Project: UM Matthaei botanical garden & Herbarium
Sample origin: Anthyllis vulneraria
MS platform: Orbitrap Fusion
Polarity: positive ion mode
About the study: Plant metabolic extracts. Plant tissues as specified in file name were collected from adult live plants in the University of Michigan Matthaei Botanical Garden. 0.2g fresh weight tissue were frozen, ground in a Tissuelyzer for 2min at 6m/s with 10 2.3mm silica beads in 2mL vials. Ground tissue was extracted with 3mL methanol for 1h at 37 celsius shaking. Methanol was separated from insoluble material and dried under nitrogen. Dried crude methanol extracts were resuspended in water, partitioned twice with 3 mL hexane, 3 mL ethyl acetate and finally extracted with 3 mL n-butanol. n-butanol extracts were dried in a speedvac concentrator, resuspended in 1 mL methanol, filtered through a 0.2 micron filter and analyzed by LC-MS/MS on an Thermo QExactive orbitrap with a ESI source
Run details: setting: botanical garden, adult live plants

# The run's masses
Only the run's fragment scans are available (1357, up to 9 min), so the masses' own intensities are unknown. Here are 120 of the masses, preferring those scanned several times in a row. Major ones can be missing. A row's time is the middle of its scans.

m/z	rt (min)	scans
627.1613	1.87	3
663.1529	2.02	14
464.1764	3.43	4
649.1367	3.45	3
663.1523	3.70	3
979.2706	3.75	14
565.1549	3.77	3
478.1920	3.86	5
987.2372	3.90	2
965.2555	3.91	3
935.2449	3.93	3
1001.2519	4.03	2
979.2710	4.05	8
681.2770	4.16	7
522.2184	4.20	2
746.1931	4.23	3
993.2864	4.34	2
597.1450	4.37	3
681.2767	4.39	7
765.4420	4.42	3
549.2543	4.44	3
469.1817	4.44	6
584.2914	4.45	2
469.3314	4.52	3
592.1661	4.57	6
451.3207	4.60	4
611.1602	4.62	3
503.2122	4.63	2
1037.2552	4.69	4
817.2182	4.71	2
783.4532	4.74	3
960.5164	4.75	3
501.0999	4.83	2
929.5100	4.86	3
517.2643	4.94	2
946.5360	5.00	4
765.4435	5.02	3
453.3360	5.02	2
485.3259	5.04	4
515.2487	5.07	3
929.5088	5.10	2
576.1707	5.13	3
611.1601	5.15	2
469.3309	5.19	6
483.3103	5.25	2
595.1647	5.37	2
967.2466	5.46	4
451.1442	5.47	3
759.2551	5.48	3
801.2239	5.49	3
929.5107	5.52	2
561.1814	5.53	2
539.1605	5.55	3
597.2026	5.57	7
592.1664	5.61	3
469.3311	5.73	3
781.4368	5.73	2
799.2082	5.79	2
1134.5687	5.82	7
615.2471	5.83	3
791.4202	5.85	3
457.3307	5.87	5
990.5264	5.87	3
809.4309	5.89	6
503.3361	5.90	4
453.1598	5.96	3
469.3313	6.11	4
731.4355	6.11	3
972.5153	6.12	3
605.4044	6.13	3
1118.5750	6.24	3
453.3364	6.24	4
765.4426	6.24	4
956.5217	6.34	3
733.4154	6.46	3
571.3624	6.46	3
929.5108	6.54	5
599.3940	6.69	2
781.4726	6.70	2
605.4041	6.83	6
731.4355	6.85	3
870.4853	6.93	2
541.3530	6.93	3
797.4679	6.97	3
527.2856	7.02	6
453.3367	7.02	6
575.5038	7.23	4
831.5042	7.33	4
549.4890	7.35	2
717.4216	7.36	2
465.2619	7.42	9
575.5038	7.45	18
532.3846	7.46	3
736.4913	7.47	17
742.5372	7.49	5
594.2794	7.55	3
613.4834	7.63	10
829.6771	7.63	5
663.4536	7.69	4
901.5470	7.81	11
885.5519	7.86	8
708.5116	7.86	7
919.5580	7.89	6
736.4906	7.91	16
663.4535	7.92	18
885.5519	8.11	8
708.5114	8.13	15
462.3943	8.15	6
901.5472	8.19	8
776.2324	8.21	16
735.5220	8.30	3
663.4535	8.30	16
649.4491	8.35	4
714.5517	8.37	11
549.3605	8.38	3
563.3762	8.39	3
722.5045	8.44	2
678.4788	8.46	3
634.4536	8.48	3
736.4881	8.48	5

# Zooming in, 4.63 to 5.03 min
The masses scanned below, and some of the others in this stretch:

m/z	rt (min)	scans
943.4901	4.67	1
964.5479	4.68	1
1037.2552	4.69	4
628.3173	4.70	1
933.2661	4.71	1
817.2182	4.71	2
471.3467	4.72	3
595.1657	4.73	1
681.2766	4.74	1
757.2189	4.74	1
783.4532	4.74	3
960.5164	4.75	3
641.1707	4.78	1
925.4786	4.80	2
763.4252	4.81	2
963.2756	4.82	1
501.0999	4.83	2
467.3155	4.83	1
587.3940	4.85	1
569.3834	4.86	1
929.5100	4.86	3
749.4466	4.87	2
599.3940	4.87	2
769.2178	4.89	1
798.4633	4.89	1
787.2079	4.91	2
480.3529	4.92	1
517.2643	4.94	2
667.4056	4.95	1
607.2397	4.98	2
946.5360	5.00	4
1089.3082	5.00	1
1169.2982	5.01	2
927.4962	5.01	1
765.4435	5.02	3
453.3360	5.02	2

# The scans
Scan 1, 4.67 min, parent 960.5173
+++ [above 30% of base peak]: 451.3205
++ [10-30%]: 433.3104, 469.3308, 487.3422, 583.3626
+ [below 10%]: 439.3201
Assigned ions: 583.3626 C35H51O7+, 469.3308 C30H45O4+, 451.3205 C30H43O3+. Likely formula C47H74O19 ([M+NH4]+, ion C47H78NO19+).
Ranked candidates for C47H74O19 [M+NH4]+:
  7% CC1=CC(C(C)C2C(O)CC3(C)C4CCC5C(C)(CO)C(OC6OCC(O)C(O)C6OC6OC(COC7OC(CO)C(O)C(O)C7O)C(O)C(O)C6O)CCC56CC46CCC23C)OC(=O)C1
  6% CC1C=CC(C(C)C2C(O)CC3(C)C4CCC5C(C)(CO)C(OC6OCC(O)C(O)C6OC6OC(COC7OC(CO)C(O)C(O)C7O)C(O)C(O)C6O)CCC56CC46CCC23C)OC1=O
  4% CC1CC2OC3(OC2C(C)(C)OC2OC(CO)C(O)C(O)C2O)C1C1(C)CCC24CC25CCC(OC2OCC(O)C(O)C2OC2OC(CO)C(O)C(O)C2O)C(C)(C)C5CC=C4C1(C)C3O (in silico)
  83% other

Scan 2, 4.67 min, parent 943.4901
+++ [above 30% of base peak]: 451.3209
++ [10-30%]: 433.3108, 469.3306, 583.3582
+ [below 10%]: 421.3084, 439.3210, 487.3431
Peaks explained: 451.3209 C30H43O3+, 433.3108 C30H41O2+. Likely formula C47H74O19 ([M+H]+, ion C47H75O19+).
Ranked candidates for C47H74O19 [M+H]+:
  10% CC1C=CC(C(C)C2C(O)CC3(C)C4CCC5C(C)(CO)C(OC6OCC(O)C(O)C6OC6OC(COC7OC(CO)C(O)C(O)C7O)C(O)C(O)C6O)CCC56CC46CCC23C)OC1=O
  3% CC1=CCC(C(C)C2C(O)CC3(C)C4CCC5C(C)(CO)C(OC6OCC(O)C(O)C6OC6OC(CO)C(OC7OC(CO)C(O)C(O)C7O)C(O)C6O)CCC56CC46CCC23C)OC1=O
  87% other

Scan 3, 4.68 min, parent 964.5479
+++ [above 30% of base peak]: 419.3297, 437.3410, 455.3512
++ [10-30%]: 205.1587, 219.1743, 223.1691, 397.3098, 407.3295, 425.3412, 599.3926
Assigned product ions: 455.3512 C30H47O3+, 437.3410 C30H45O2+, 419.3297 C30H43O+. Ion formula probably C47H82NO19+.

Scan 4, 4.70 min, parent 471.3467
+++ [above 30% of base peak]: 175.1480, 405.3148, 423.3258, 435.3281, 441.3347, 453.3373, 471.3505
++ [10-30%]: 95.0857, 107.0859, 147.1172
Fragments: 453.3373 C30H45O3+, 423.3258 C29H43O2+. Ion formula C30H47O4+; adduct and structure open. Class: Prenol lipids.

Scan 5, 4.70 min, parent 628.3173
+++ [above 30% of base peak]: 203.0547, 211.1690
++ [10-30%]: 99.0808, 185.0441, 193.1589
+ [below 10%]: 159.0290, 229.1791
Ion formula probably C27H50NO15+. A better scan would help confirm this.

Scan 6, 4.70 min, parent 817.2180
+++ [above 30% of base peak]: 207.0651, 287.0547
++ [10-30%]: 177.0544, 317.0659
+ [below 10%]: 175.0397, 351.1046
Assigned product ions: 317.0659 C16H13O7+, 287.0547 C15H11O6+, 207.0651 C11H11O4+. Tentatively COc1cc(C=CC(=O)OCC2OC(Oc3cc(O)c4c(=O)c(OC5OC(CO)C(O)C(O)C5O)c(-c5ccc(O)cc5)oc4c3)C(O)C(O)C2O)cc(OC)c1O or a related isomer (C38H40O20, [M+H]+).
Ranked candidates for C38H40O20 [M+H]+:
  24% COc1cc(C=CC(=O)OCC2OC(Oc3cc(O)c4c(=O)c(OC5OC(CO)C(O)C(O)C5O)c(-c5ccc(O)cc5)oc4c3)C(O)C(O)C2O)cc(OC)c1O
  13% COc1cc(C=CC(=O)OCC2OC(Oc3ccc(-c4oc5cc(O)cc(O)c5c(=O)c4OC4OC(CO)C(O)C(O)C4O)cc3)C(O)C(O)C2O)cc(OC)c1O
  10% COc1cc(C=CC(=O)OC2C(COC3OC(CO)C(O)C(O)C3O)OC(Oc3cc4c(O)cc(=O)cc-4oc3-c3ccc(O)c(O)c3)C(O)C2O)cc(OC)c1O
  9% COc1cc(C=CC(=O)OCC2OC(Oc3c(-c4ccc(O)cc4)oc4cc(OC5OC(CO)C(O)C(O)C5O)cc(O)c4c3=O)C(O)C(O)C2O)cc(OC)c1O
  5% COc1cc(C=CC(=O)OC2C(Oc3c(-c4ccc(OC5OC(CO)C(O)C(O)C5O)cc4)oc4cc(O)cc(O)c4c3=O)OC(CO)C(O)C2O)cc(OC)c1O
  39% other

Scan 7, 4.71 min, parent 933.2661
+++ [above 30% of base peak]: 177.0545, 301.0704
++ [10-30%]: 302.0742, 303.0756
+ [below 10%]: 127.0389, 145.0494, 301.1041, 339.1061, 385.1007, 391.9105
Assigned product ions: 301.0704 C16H13O6+, 177.0545 C10H9O3+, 127.0389 C6H7O3+. Ion formula C43H49O23+; adduct and structure open. Class: Flavonoids.

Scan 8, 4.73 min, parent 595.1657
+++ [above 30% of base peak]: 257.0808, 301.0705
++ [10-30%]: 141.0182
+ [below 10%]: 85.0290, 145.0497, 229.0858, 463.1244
Assigned ions: 301.0705 C16H13O6+, 257.0808 C15H13O4+, 141.0182 C6H5O4+. Ion formula C27H31O15+; adduct and structure open.

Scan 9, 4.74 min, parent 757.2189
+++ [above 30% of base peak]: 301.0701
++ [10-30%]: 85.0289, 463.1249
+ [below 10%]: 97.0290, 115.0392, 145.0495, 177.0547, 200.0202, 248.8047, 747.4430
Fragment formulas: 463.1249 C22H23O11+, 301.0701 C16H13O6+. Ion formula C33H41O20+; adduct and structure open. Class: Flavonoids.

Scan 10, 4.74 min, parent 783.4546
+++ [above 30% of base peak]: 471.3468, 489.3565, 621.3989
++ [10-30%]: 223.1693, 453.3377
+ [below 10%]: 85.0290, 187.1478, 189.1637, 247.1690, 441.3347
Peaks explained: 621.3989 C35H57O9+, 489.3565 C30H49O5+, 471.3468 C30H47O4+. Tentatively 3-Ara-28-Glc-Bayogenin, CC1(C)CCC2(C(=O)OC3OC(CO)C(O)C(O)C3O)CCC3(C)C(=CCC4C5(C)CC(O)C(OC6OCC(O)C(O)C6O)C(C)(CO)C5CCC43C)C2C1 or a related isomer (C41H66O14, [M+H]+).

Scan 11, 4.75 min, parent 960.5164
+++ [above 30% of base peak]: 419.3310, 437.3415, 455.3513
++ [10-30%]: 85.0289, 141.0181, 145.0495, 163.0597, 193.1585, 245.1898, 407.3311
Assigned product ions: 455.3513 C30H47O3+, 437.3415 C30H45O2+, 419.3310 C30H43O+, 85.0289 C4H5O2+. Likely formula C47H74O19 ([M+NH4]+, ion C47H78NO19+). Class: Prenol lipids.

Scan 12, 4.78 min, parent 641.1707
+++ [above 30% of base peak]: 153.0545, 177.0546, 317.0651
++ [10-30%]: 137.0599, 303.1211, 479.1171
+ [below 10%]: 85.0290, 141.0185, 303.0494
Assigned product ions: 317.0651 C16H13O7+, 153.0545 C8H9O3+. Likely formula C28H32O17 ([M+H]+, ion C28H33O17+). Class: Flavonoids.
Ranked candidates for C28H32O17 [M+H]+:
  9% Isorhamnetin-3,7-di-O-glucoside, COc1cc(-c2oc3cc(OC4OC(CO)C(O)C(O)C4O)cc(O)c3c(=O)c2OC2OC(CO)C(O)C(O)C2O)ccc1O
  5% Isorhamnetin 3-gentiobioside, COc1cc(-c2oc3cc(O)cc(O)c3c(=O)c2OC2OC(COC3OC(CO)C(O)C(O)C3O)C(O)C(O)C2O)ccc1O
  4% COc1c(-c2ccc(OC3OC(CO)C(O)C(O)C3O)c(O)c2)oc2cc(OC3OC(CO)C(O)C(O)C3O)cc(O)c2c1=O
  4% COc1cc(-c2oc3cc(O)cc(O)c3c(=O)c2OC2OC(CO)C(O)C(O)C2O)ccc1OC1OC(CO)C(O)C(O)C1O
  78% other

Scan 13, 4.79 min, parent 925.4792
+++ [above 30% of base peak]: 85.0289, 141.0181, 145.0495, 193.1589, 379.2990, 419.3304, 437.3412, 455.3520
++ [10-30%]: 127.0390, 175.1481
Appears at about the same time as scan 1, and together they fit one molecule, C47H74O19, as [M+NH4]+ there and [M+H-H2O]+ here. So this ion is probably C47H73O18+.

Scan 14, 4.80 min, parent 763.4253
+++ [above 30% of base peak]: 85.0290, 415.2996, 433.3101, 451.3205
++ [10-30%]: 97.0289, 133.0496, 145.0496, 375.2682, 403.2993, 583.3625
Assigned product ions: 451.3205 C30H43O3+, 433.3101 C30H41O2+. Ion formula C41H63O13+; adduct and structure open.

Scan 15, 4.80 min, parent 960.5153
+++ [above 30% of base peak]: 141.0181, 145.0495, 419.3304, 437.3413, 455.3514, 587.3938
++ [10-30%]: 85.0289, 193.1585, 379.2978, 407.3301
Likely formula C47H74O19 ([M+NH4]+, ion C47H78NO19+). Class: Prenol lipids.

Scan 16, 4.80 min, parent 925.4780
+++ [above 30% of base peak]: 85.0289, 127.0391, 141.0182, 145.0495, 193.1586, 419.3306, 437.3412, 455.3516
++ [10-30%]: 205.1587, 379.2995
Comes out with scan 1, and together they fit one molecule, C47H74O19, as [M+NH4]+ there and [M+H-H2O]+ here. That would make the ion C47H73O18+.

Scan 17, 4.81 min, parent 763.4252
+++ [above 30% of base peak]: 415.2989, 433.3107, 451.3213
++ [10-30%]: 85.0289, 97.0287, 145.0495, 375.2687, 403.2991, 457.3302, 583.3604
Ion formula C41H63O13+; adduct and structure open.

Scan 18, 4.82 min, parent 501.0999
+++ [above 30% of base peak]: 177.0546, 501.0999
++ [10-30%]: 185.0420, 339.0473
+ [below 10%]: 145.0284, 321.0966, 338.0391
Assigned product ions: 339.0473 C16H12NaO7+, 185.0420 C6H10NaO5+, 177.0546 C10H9O3+, 145.0284 C9H5O2+. Likely formula C22H22O12 ([M+Na]+, ion C22H22NaO12+). Class: Flavonoids.
Ranked candidates for C22H22O12 [M+Na]+:
  13% Rhamnetin 3-galactoside, COc1cc(O)c2c(=O)c(OC3OC(CO)C(O)C(O)C3O)c(-c3ccc(O)c(O)c3)oc2c1
  12% Isorhamnetin-3-O-glucoside, COc1cc(-c2oc3cc(O)cc(O)c3c(=O)c2OC2OC(CO)C(O)C(O)C2O)ccc1O
  75% other

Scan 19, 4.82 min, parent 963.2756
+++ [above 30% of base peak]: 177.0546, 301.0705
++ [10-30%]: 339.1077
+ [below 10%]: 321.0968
Fragment formulas: 339.1077 C16H19O8+, 321.0968 C16H17O7+, 301.0705 C16H13O6+, 177.0546 C10H9O3+. Ion formula C44H51O24+; adduct and structure open. Class: Flavonoids.

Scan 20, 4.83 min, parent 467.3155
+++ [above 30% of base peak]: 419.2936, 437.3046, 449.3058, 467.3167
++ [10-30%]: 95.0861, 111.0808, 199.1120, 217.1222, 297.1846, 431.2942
Assigned product ions: 449.3058 C30H41O3+, 437.3046 C29H41O3+, 419.2936 C29H39O2+. Ion formula C30H43O4+; adduct and structure open.

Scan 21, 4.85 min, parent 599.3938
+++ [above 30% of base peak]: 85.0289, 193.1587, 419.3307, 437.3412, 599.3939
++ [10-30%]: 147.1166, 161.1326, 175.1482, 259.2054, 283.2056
Fragment formulas: 437.3412 C30H45O2+, 419.3307 C30H43O+, 85.0289 C4H5O2+. Ion formula C36H55O7+; adduct and structure open.

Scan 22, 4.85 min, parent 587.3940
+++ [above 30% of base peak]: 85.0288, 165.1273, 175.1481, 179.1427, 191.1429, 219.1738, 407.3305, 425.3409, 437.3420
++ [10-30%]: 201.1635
Assigned product ions: 425.3409 C29H45O2+, 407.3305 C29H43O+. Ion formula probably C35H55O7+.

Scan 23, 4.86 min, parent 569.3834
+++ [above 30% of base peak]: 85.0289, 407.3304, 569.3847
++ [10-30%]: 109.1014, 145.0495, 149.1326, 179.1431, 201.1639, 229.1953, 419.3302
Fragment formulas: 407.3304 C29H43O+, 109.1014 C8H13+, 85.0289 C4H5O2+. Ion formula probably C35H53O6+.

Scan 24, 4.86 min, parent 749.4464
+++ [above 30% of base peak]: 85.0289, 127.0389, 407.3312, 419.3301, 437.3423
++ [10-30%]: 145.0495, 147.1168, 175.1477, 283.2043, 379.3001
Assigned product ions: 437.3423 C30H45O2+, 419.3301 C30H43O+, 127.0389 C6H7O3+, 85.0289 C4H5O2+. Ion formula C41H65O12+; adduct and structure open.

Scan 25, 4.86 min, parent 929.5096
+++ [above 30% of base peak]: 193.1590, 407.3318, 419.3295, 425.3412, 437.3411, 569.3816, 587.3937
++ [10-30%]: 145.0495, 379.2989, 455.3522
Fragments: 437.3411 C30H45O2+, 425.3412 C29H45O2+. Likely formula C47H76O18 ([M+H]+, ion C47H77O18+). Class: Prenol lipids.

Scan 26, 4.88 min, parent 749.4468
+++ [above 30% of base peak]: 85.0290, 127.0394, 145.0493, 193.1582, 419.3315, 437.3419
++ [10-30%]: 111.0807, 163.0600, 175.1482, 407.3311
Peaks explained: 437.3419 C30H45O2+, 419.3315 C30H43O+. Ion formula C41H65O12+; adduct and structure open. Class: Prenol lipids.

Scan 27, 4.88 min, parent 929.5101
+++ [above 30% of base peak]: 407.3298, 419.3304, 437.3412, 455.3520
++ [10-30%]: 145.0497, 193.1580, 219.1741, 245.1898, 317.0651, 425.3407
Peaks explained: 437.3412 C30H45O2+, 419.3304 C30H43O+. Likely formula C47H76O18 ([M+H]+, ion C47H77O18+). Class: Prenol lipids.

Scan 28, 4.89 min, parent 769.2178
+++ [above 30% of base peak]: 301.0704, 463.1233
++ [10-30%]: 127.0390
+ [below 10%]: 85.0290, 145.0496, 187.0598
Fragment formulas: 463.1233 C22H23O11+, 301.0704 C16H13O6+, 187.0598 C8H11O5+, 127.0390 C6H7O3+, 85.0290 C4H5O2+. Tentatively Oxytroflavoside E, COc1cc(O)c2c(=O)c(OC3OC(COC(=O)CC(C)(O)CC(=O)O)C(O)C(O)C3O)c(-c3ccc(OC4OC(CO)C(O)C(O)C4O)cc3)oc2c1 or a related isomer (C34H40O20, [M+H]+). Class: Flavonoids.
Ranked candidates for C34H40O20 [M+H]+:
  17% Oxytroflavoside E, COc1cc(O)c2c(=O)c(OC3OC(COC(=O)CC(C)(O)CC(=O)O)C(O)C(O)C3O)c(-c3ccc(OC4OC(CO)C(O)C(O)C4O)cc3)oc2c1
  83% other

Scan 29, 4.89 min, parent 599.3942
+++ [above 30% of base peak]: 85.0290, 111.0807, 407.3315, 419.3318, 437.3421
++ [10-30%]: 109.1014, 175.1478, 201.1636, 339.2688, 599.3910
Assigned product ions: 437.3421 C30H45O2+, 419.3318 C30H43O+, 111.0807 C7H11O+, 85.0290 C4H5O2+. Ion formula C36H55O7+; adduct and structure open.

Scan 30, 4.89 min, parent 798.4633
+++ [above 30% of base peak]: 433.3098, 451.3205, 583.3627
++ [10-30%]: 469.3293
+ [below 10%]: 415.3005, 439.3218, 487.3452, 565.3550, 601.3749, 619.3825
Assigned ions: 619.3825 C35H55O9+, 487.3452 C30H47O5+, 451.3205 C30H43O3+, 439.3218 C29H43O3+, 433.3098 C30H41O2+, 415.3005 C30H39O+. Likely formula C41H64O14 ([M+NH4]+, ion C41H68NO14+).

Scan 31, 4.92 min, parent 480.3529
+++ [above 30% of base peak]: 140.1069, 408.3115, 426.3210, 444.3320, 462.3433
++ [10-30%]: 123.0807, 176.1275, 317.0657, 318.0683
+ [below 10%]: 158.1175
Assigned ions: 462.3433 C24H48NO7+, 444.3320 C24H46NO6+, 426.3210 C24H44NO5+, 140.1069 C8H14NO+. Likely formula C24H49NO8 ([M+H]+, ion C24H50NO8+).

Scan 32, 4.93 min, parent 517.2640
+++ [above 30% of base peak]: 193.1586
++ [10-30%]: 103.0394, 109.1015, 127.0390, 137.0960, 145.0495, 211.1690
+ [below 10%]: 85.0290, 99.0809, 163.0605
Assigned product ions: 193.1586 C13H21O+, 127.0390 C6H7O3+, 109.1015 C8H13+. Ion formula C25H41O11+; adduct and structure open.

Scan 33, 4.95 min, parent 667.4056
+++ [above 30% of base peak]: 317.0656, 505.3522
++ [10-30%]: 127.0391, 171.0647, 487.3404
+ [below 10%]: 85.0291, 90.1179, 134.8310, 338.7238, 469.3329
Peaks explained: 505.3522 C30H49O6+, 487.3404 C30H47O5+, 317.0656 C16H13O7+, 127.0391 C6H7O3+. Ion formula probably C36H59O11+.

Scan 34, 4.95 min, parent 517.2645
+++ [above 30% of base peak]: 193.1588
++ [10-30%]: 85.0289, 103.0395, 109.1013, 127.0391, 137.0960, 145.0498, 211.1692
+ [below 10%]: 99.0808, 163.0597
Assigned ions: 211.1692 C13H23O2+, 193.1588 C13H21O+, 127.0391 C6H7O3+, 109.1013 C8H13+. Likely formula C25H40O11 ([M+H]+, ion C25H41O11+).

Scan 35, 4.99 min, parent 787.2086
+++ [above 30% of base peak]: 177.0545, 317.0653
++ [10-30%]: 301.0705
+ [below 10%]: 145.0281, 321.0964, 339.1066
Fragments: 317.0653 C16H13O7+, 301.0705 C16H13O6+, 177.0545 C10H9O3+. Ion formula C37H39O19+; adduct and structure open. Class: Flavonoids.

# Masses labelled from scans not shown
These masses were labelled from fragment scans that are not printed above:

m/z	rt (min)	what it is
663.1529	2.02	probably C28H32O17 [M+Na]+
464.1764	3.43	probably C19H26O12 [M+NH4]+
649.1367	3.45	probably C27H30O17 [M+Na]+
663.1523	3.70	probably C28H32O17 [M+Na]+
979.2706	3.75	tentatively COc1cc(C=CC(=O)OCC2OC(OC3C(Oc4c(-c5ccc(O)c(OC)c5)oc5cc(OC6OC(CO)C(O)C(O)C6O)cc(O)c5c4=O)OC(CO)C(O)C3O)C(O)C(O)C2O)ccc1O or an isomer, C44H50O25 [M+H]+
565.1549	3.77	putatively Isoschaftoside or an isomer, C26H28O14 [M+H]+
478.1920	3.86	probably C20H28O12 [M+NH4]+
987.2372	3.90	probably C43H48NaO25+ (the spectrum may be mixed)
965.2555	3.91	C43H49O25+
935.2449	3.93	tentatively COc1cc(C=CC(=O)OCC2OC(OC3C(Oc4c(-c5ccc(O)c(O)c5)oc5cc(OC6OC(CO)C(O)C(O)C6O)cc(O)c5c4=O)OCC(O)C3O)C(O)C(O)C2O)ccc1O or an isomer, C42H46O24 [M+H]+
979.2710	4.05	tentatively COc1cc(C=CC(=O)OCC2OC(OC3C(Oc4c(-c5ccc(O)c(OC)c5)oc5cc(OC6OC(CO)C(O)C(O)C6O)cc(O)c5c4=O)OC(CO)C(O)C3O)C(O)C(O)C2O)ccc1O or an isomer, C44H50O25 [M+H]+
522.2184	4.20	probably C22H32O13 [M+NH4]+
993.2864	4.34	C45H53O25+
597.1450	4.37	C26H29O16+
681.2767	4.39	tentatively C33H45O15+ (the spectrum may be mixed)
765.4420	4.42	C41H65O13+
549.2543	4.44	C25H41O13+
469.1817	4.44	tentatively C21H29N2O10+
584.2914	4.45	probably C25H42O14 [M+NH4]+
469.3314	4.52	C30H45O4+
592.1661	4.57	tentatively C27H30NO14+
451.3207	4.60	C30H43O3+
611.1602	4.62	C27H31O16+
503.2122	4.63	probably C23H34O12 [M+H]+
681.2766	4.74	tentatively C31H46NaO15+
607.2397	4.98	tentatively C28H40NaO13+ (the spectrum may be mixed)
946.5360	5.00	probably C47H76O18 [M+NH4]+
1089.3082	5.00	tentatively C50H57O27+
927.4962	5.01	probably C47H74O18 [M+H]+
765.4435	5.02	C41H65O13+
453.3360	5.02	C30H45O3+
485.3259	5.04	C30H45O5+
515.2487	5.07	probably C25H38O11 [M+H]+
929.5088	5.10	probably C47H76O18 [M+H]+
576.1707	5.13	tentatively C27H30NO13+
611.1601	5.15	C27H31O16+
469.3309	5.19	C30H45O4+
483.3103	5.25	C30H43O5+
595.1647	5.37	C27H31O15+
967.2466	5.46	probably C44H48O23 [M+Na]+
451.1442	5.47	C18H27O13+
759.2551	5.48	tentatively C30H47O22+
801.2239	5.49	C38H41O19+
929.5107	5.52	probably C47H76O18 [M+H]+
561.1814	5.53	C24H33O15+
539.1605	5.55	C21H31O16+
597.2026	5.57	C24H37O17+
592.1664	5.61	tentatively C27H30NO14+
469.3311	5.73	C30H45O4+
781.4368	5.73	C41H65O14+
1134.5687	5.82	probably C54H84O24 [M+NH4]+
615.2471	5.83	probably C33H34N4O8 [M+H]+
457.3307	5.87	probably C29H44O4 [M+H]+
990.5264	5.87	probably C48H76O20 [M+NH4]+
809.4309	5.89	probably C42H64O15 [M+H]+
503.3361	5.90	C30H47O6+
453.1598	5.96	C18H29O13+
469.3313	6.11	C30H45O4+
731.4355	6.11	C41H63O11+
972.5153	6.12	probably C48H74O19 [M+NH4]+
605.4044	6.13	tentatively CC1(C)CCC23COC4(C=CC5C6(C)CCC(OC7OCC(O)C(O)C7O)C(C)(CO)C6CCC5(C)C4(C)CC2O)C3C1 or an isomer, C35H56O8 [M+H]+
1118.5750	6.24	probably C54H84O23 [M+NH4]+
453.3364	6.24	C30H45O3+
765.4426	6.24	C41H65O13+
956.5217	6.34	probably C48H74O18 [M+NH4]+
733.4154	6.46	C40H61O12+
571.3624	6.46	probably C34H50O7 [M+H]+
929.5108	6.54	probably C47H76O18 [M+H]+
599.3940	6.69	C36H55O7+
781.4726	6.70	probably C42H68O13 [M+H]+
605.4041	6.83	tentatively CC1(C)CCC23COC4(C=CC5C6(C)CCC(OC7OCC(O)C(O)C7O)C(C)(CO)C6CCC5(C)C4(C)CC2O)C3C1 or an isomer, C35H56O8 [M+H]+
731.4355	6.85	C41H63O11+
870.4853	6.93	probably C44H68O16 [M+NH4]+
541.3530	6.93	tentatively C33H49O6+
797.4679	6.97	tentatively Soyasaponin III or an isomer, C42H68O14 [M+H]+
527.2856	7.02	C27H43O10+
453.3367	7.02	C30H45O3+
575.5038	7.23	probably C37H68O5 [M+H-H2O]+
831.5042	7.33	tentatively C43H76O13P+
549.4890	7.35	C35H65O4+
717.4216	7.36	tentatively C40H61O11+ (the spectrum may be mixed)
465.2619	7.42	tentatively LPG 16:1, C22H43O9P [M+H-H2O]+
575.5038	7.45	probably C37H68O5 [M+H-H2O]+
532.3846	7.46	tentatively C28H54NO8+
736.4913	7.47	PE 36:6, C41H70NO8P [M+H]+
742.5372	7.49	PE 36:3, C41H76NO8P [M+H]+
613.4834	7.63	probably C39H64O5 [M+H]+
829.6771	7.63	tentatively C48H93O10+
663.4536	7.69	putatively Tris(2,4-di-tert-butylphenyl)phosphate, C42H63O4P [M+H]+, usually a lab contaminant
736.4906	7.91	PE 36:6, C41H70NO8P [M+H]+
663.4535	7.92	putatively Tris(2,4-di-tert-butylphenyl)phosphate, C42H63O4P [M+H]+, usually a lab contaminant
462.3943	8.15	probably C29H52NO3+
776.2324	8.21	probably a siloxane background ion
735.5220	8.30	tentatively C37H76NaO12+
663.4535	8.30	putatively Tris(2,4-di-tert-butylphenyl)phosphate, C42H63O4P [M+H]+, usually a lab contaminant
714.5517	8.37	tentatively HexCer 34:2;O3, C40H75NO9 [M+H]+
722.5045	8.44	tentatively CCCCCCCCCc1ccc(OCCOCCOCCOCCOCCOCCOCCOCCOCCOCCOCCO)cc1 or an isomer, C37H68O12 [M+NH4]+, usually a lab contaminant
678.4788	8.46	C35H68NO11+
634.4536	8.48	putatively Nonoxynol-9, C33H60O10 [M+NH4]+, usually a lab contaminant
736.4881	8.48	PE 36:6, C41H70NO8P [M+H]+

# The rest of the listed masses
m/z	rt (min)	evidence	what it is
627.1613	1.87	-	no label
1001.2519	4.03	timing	probably [M+Na]+ of the molecule that gives 979.2710 (C44H50O25)
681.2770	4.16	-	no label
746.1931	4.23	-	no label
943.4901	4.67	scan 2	probably C47H74O19 [M+H]+
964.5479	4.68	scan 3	tentatively C47H82NO19+
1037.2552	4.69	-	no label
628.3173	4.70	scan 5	tentatively C27H50NO15+
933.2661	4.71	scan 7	C43H49O23+
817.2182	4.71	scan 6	tentatively COc1cc(C=CC(=O)OCC2OC(Oc3cc(O)c4c(=O)c(OC5OC(CO)C(O)C(O)C5O)c(-c5ccc(O)cc5)oc4c3)C(O)C(O)C2O)cc(OC)c1O or an isomer, C38H40O20 [M+H]+
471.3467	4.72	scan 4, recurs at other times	C30H47O4+ (perhaps background, or a peak's tail)
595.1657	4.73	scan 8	C27H31O15+
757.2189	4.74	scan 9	C33H41O20+
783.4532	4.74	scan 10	tentatively 3-Ara-28-Glc-Bayogenin or an isomer, C41H66O14 [M+H]+
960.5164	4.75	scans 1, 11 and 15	probably C47H74O19 [M+NH4]+
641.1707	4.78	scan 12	probably C28H32O17 [M+H]+
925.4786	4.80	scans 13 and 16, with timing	probably [M+H-H2O]+ of the molecule that gives 960.5164 (C47H74O19)
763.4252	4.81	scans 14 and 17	C41H63O13+
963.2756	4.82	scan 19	C44H51O24+
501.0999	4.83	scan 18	probably C22H22O12 [M+Na]+
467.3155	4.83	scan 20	C30H43O4+
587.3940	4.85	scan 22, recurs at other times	tentatively C35H55O7+ (perhaps background, or a peak's tail)
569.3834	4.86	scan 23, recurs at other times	tentatively C35H53O6+ (perhaps background, or a peak's tail)
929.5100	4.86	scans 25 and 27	probably C47H76O18 [M+H]+
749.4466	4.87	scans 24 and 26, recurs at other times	C41H65O12+ (perhaps background, or a peak's tail)
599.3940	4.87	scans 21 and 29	C36H55O7+
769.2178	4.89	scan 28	tentatively Oxytroflavoside E or an isomer, C34H40O20 [M+H]+
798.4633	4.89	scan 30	probably C41H64O14 [M+NH4]+
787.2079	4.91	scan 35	C37H39O19+
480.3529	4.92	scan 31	probably C24H49NO8 [M+H]+
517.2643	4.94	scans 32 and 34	probably C25H40O11 [M+H]+
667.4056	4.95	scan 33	tentatively C36H59O11+
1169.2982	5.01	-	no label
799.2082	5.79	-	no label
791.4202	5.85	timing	probably [M+H-H2O]+ of the molecule that gives 809.4309 (C42H64O15)
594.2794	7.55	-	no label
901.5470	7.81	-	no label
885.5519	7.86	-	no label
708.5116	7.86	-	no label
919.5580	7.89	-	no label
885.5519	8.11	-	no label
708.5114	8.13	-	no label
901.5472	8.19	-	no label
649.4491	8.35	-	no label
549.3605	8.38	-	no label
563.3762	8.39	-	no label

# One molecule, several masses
- At 4.05 min, 2 masses probably come from one molecule, tentatively COc1cc(C=CC(=O)OCC2OC(OC3C(Oc4c(-c5ccc(O)c(OC)c5)oc5cc(OC6OC(CO)C(O)C(O)C6O)cc(O)c5c4=O)OC(CO)C(O)C3O)C(O)C(O)C2O)ccc1O or an isomer (C44H50O25): 979.2710 [M+H]+ and 1001.2519 [M+Na]+.
- At 4.75 min, 2 masses probably come from one molecule, C47H74O19: 960.5164 [M+NH4]+ and 925.4786 [M+H-H2O]+.
- At 5.89 min, 2 masses probably come from one molecule, C42H64O15: 809.4309 [M+H]+ and 791.4202 [M+H-H2O]+.